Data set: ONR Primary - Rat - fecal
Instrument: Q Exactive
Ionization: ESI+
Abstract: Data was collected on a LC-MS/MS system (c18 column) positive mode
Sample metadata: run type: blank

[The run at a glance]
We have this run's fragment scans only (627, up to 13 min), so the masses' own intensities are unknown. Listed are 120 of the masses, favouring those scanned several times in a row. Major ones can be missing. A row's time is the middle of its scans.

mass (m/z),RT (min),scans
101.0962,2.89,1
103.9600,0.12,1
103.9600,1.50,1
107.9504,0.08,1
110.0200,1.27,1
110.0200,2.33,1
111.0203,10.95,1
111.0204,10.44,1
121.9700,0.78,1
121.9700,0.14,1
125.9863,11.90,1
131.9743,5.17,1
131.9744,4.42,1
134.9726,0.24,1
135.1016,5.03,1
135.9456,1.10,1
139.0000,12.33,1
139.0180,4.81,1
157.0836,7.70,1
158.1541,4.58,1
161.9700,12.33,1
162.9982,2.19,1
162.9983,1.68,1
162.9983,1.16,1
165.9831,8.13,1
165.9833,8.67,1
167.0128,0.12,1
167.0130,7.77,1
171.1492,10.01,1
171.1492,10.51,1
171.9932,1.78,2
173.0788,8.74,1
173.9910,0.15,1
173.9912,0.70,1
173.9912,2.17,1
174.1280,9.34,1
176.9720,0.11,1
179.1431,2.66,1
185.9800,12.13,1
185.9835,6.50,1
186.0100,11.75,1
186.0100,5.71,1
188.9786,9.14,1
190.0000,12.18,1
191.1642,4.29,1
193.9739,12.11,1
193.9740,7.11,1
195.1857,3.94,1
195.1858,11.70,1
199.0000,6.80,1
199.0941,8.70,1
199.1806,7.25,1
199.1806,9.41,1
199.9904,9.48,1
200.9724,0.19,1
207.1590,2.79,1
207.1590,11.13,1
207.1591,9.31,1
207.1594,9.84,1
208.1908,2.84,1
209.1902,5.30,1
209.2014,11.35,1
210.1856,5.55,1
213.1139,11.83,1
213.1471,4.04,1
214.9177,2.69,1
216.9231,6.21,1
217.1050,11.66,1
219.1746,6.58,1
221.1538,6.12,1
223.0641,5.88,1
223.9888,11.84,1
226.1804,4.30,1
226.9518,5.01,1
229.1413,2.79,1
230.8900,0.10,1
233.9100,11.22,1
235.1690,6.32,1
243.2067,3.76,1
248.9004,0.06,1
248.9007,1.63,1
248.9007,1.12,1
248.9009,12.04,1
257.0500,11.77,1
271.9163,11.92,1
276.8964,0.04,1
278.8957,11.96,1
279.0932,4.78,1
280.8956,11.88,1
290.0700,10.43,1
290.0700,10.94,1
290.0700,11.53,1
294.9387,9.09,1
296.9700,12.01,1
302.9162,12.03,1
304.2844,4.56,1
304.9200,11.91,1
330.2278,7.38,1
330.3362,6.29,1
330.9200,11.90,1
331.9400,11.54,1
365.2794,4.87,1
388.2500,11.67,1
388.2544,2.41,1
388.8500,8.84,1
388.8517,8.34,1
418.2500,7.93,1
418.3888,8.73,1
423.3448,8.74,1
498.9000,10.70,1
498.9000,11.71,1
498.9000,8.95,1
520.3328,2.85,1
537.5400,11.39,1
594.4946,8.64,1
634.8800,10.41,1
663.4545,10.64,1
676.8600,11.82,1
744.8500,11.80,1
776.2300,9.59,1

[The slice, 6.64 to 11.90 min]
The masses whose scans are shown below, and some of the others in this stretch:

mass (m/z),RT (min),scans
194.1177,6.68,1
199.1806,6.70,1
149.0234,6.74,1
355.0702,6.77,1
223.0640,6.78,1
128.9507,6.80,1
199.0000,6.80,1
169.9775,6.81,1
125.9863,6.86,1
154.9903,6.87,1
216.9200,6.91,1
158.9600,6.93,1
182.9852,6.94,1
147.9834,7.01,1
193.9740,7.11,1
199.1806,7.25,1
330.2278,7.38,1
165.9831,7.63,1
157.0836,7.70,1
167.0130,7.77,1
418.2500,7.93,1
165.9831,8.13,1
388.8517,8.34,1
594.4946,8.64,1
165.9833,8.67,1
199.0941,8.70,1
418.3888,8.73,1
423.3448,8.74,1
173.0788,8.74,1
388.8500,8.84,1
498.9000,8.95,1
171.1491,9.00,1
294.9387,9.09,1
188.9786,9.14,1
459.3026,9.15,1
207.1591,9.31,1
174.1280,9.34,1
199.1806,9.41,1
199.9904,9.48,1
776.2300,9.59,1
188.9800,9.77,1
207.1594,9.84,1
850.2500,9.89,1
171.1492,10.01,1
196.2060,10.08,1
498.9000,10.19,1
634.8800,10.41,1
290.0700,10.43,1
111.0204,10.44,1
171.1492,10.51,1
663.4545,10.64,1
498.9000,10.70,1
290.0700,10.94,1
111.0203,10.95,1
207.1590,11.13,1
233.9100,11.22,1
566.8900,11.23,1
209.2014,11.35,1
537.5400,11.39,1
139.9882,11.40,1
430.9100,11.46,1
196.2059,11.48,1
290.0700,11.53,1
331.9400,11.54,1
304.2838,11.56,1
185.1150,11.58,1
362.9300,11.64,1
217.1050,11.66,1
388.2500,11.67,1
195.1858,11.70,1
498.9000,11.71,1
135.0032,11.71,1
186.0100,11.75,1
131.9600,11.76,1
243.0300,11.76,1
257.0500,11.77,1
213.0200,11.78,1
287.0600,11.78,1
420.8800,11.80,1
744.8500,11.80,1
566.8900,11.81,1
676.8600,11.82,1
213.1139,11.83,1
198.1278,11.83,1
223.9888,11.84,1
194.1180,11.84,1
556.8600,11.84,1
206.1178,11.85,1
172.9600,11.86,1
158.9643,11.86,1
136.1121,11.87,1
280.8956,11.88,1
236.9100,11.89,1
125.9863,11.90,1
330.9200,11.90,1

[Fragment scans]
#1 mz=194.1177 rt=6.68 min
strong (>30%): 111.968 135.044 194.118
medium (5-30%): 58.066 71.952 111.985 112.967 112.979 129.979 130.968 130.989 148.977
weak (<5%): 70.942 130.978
C11H16NO2+; most likely C11H16NO2 as [M]+. No structure assigned.

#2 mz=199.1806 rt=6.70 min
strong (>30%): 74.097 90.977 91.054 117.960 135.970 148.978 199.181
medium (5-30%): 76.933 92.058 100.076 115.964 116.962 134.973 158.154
Ion formula C11H23N2O+; adduct and structure open. A better scan would help confirm this. Some main peaks are unassigned, so the spectrum may be mixed.

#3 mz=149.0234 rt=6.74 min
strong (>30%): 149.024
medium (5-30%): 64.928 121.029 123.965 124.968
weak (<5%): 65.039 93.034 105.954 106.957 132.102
Ion formula C8H5O3+; adduct and structure open.

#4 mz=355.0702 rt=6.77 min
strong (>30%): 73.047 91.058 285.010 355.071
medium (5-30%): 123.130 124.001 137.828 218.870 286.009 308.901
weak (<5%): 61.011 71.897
Reads as siloxane background ion. Confidence 0.95.

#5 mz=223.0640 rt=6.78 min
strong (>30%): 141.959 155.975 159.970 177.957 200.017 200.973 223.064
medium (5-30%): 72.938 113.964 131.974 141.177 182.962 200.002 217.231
Reads as inorganic or metal-containing ion. A better scan would help confirm this. Confidence 0.78.

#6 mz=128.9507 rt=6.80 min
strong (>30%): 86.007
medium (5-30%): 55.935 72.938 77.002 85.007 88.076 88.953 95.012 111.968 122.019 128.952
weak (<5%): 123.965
Reads as inorganic or metal-containing ion. A better scan would help confirm this. Confidence 0.78.

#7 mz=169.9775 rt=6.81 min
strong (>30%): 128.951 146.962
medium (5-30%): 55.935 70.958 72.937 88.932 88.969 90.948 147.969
Reads as inorganic or metal-containing ion. Confidence 0.80.

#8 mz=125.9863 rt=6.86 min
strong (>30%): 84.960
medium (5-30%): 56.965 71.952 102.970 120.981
Probably not a sample metabolite as such: calcium adduct ion, CaC3H4NO2+. Confidence 0.65.

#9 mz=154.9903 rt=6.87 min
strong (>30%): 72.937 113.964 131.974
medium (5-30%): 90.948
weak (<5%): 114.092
Reads as inorganic or metal-containing ion. Confidence 0.80.

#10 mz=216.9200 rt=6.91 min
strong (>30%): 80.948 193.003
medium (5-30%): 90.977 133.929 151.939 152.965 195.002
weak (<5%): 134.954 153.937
Reads as inorganic or metal-containing ion. Confidence 0.65.

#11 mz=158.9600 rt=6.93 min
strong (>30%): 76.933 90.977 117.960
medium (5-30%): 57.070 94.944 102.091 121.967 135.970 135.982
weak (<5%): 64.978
Reads as inorganic or metal-containing ion. Confidence 0.80.

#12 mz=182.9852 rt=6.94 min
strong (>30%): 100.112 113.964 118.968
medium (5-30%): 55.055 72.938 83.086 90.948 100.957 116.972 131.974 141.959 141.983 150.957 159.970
Reads as inorganic or metal-containing ion. Confidence 0.80.

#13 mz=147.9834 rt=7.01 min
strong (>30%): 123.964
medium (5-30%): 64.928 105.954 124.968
Reads as inorganic or metal-containing ion. Confidence 0.80.

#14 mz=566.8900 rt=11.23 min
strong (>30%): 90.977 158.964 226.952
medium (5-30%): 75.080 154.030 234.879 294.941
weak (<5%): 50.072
Reads as salt cluster ion. Confidence 0.80.

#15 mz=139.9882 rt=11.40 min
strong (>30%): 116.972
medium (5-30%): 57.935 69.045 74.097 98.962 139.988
Reads as inorganic or metal-containing ion. A better scan would help confirm this. Confidence 0.76.

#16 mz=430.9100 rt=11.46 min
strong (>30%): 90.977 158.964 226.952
Reads as salt cluster ion. Confidence 0.80.

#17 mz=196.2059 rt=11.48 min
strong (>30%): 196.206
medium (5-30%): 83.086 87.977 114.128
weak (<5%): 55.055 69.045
Likely N,N-Dicyclohexylmethylamine, CN(C1CCCCC1)C1CCCCC1 or a close isomer (C13H25N, [M+H]+). Confidence 0.78. Class: Organonitrogen compounds.
Chance of each structure for C13H25N [M+H]+:
- 0.46 N,N-Dicyclohexylmethylamine, CN(C1CCCCC1)C1CCCCC1
- 0.07 N-hept-6-enylcyclohexanamine, C=CCCCCCNC1CCCCC1
- 0.47 something else
Peak assignments:
- 196.206 = C13H26N+ precursor
- 114.128 = C7H16N+ loss of C6H10
- 83.086 = C6H11+ loss of C7H15N
- 55.055 = C4H7+ loss of C9H19N

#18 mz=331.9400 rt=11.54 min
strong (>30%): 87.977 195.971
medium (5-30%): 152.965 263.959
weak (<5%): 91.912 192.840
Reads as inorganic or metal-containing ion. Confidence 0.80.

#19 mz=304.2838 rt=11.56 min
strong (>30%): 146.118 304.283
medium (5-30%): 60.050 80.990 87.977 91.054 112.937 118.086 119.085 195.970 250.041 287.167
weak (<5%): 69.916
Best ion formula, uncertain: C17H38NO3+. Confidence 0.60.
Chance of each structure for C17H37NO3 [M+H]+:
- 0.11 2-[3-decoxypropyl(2-hydroxyethyl)amino]ethanol, CCCCCCCCCCOCCCN(CCO)CCO
- 0.06 2-[2-hydroxyethyl-[3-(8-methylnonoxy)propyl]amino]ethanol, CC(C)CCCCCCCOCCCN(CCO)CCO
- 0.83 something else
Peak assignments:
- 304.283 = C17H38NO3+ precursor
- 146.118 = C7H16NO2+ loss of C10H22O
- 119.085 = C9H11+
- 118.086 = C5H12NO2+ loss of C12H26O
- 91.054 = C7H7+

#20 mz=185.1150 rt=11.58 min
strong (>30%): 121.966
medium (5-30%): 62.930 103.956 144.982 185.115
Reads as inorganic or metal-containing ion. Confidence 0.80.

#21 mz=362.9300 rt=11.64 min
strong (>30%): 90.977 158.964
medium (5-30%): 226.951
Reads as salt cluster ion. Confidence 0.97.

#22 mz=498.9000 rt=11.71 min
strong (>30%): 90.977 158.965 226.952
Reads as salt cluster ion. Confidence 0.96.

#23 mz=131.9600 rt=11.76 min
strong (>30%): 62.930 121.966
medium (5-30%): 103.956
Reads as inorganic or metal-containing ion. Confidence 0.80.

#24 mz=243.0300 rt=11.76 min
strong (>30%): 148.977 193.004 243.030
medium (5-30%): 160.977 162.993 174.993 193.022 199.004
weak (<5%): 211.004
Reads as metal adduct ion. Confidence 0.58.

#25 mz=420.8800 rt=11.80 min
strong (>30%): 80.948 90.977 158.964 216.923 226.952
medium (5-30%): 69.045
Reads as inorganic or metal-containing ion. Confidence 0.80.

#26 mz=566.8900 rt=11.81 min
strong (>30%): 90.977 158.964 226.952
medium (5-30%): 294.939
Reads as salt cluster ion. Confidence 0.80.

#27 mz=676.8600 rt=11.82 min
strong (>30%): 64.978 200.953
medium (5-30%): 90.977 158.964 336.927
Reads as inorganic or metal-containing ion. Confidence 0.80.

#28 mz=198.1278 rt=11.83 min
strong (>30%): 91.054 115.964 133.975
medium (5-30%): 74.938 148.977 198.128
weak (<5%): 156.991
Ion formula C14H16N+; adduct and structure open. Some main peaks are unassigned, so the spectrum may be mixed.

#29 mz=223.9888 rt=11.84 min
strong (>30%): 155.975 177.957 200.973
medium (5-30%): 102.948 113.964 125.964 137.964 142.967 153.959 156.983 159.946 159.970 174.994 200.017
Reads as inorganic or metal-containing ion. Confidence 0.80.

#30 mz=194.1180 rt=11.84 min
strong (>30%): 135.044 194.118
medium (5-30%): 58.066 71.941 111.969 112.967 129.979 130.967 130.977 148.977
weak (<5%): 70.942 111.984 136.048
C11H16NO2+; most likely C11H16NO2 as [M]+. No structure assigned. Confidence 0.74.
Chance of each structure for C11H16NO2 [M]+:
- 0.33 (4-carboxyphenyl)methyl-trimethylazanium, C[N+](C)(C)Cc1ccc(C(=O)O)cc1
- 0.67 something else
Peak assignments:
- 194.118 = C11H16NO2+ precursor
- 135.044 = C8H7O2+ loss of C3H9N
- 58.066 = C3H8N+ loss of C8H8O2

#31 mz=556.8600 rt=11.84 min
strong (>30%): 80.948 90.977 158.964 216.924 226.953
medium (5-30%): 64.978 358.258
Reads as inorganic or metal-containing ion. Confidence 0.80.

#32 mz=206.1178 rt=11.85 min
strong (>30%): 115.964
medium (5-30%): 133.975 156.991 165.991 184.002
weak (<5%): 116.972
Best ion formula, uncertain: C12H16NO2+. A better scan would help confirm this. Some main peaks are unassigned, so the spectrum may be mixed.

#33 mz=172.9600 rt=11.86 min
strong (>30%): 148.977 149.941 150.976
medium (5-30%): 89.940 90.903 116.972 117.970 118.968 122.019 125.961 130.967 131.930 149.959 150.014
Reads as inorganic or metal-containing ion. Confidence 0.80.

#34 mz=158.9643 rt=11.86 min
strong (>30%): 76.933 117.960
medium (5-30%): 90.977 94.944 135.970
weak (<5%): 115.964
Reads as salt cluster ion. Confidence 0.80.

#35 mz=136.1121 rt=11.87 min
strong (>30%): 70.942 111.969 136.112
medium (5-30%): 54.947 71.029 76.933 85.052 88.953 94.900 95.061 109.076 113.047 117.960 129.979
Best ion formula, uncertain: C9H14N+. Some main peaks are unassigned, so the spectrum may be mixed.

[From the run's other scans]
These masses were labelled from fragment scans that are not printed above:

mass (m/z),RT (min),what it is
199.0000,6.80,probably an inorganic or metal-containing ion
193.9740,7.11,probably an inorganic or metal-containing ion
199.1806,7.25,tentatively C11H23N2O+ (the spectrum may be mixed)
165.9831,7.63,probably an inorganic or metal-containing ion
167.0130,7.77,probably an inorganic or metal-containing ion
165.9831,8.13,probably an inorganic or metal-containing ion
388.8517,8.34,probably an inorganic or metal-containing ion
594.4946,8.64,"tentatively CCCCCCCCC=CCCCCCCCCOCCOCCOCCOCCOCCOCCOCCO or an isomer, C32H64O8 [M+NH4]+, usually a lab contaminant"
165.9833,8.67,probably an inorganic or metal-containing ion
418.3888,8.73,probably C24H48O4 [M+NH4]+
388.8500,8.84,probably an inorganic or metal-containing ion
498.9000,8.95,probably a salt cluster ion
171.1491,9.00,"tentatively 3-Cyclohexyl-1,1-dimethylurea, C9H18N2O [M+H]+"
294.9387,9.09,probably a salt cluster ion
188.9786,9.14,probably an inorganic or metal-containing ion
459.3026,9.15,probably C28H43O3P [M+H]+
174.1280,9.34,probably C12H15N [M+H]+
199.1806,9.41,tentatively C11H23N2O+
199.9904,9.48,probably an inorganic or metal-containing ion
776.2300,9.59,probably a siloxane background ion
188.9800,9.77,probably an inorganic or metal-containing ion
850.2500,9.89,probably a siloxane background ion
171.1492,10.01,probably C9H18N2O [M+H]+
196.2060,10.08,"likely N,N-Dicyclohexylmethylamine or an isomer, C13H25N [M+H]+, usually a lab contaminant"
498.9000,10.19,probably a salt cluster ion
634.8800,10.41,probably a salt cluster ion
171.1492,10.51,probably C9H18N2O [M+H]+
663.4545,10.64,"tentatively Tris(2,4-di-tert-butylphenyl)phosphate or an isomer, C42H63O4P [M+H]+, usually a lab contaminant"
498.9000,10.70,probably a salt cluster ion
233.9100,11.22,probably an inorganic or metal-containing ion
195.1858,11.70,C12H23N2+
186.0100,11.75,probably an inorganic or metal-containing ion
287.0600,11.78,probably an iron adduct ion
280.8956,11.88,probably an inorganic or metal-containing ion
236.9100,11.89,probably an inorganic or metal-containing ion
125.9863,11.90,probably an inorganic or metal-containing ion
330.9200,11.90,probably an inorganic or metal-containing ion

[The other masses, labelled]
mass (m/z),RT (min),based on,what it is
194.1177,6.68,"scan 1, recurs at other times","probably C11H16NO2 [M]+ (perhaps background, or a peak's tail)"
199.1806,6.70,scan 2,probably C11H23N2O+ (the spectrum may be mixed)
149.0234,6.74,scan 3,probably C8H5O3+
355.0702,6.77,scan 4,probably a siloxane background ion
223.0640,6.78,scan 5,probably an inorganic or metal-containing ion
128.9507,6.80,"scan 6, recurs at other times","probably an inorganic or metal-containing ion (perhaps background, or a peak's tail)"
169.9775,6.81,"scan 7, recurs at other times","probably an inorganic or metal-containing ion (perhaps background, or a peak's tail)"
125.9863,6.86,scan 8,probably a calcium adduct ion
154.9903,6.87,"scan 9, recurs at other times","probably an inorganic or metal-containing ion (perhaps background, or a peak's tail)"
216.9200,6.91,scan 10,probably an inorganic or metal-containing ion
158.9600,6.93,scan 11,probably an inorganic or metal-containing ion
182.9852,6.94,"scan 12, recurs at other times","probably an inorganic or metal-containing ion (perhaps background, or a peak's tail)"
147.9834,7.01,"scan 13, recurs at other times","probably an inorganic or metal-containing ion (perhaps background, or a peak's tail)"
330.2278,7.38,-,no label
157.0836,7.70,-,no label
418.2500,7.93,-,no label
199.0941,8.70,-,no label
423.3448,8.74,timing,probably [M+Na]+ of the molecule that gives 418.3888 (C24H48O4)
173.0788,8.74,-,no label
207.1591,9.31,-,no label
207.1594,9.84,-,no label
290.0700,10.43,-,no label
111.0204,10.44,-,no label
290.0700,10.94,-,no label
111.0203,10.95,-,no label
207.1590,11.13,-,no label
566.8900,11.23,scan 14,probably a salt cluster ion
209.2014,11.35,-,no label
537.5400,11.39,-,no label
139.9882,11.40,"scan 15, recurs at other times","probably an inorganic or metal-containing ion (perhaps background, or a peak's tail)"
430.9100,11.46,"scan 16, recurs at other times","probably a salt cluster ion (perhaps background, or a peak's tail)"
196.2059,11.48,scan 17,"likely N,N-Dicyclohexylmethylamine or an isomer, C13H25N [M+H]+, usually a lab contaminant"
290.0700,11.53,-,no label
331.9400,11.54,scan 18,probably an inorganic or metal-containing ion
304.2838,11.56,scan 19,tentatively C17H38NO3+
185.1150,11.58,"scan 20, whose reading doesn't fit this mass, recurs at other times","no label (perhaps background, or a peak's tail)"
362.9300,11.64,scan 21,probably a salt cluster ion
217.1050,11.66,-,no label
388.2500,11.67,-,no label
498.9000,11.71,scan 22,probably a salt cluster ion
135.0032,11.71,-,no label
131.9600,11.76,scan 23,probably an inorganic or metal-containing ion
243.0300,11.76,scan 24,probably a metal adduct ion
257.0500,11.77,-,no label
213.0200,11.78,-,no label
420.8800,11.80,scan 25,probably an inorganic or metal-containing ion
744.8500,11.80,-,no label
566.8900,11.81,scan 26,probably a salt cluster ion
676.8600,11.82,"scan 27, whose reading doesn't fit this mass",no label
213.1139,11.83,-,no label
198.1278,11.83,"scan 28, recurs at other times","probably C14H16N+ (the spectrum may be mixed) (perhaps background, or a peak's tail)"
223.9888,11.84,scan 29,probably an inorganic or metal-containing ion
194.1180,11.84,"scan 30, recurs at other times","probably C11H16NO2 [M]+ (perhaps background, or a peak's tail)"
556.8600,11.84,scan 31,probably an inorganic or metal-containing ion
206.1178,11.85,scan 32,tentatively C12H16NO2+ (the spectrum may be mixed)
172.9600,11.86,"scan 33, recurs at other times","probably an inorganic or metal-containing ion (perhaps background, or a peak's tail)"
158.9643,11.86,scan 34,probably a salt cluster ion
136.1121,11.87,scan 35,tentatively C9H14N+ (the spectrum may be mixed)

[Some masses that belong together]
- At 8.73 min, 2 masses probably come from one molecule, C24H48O4: 418.3888 [M+NH4]+ and 423.3448 [M+Na]+.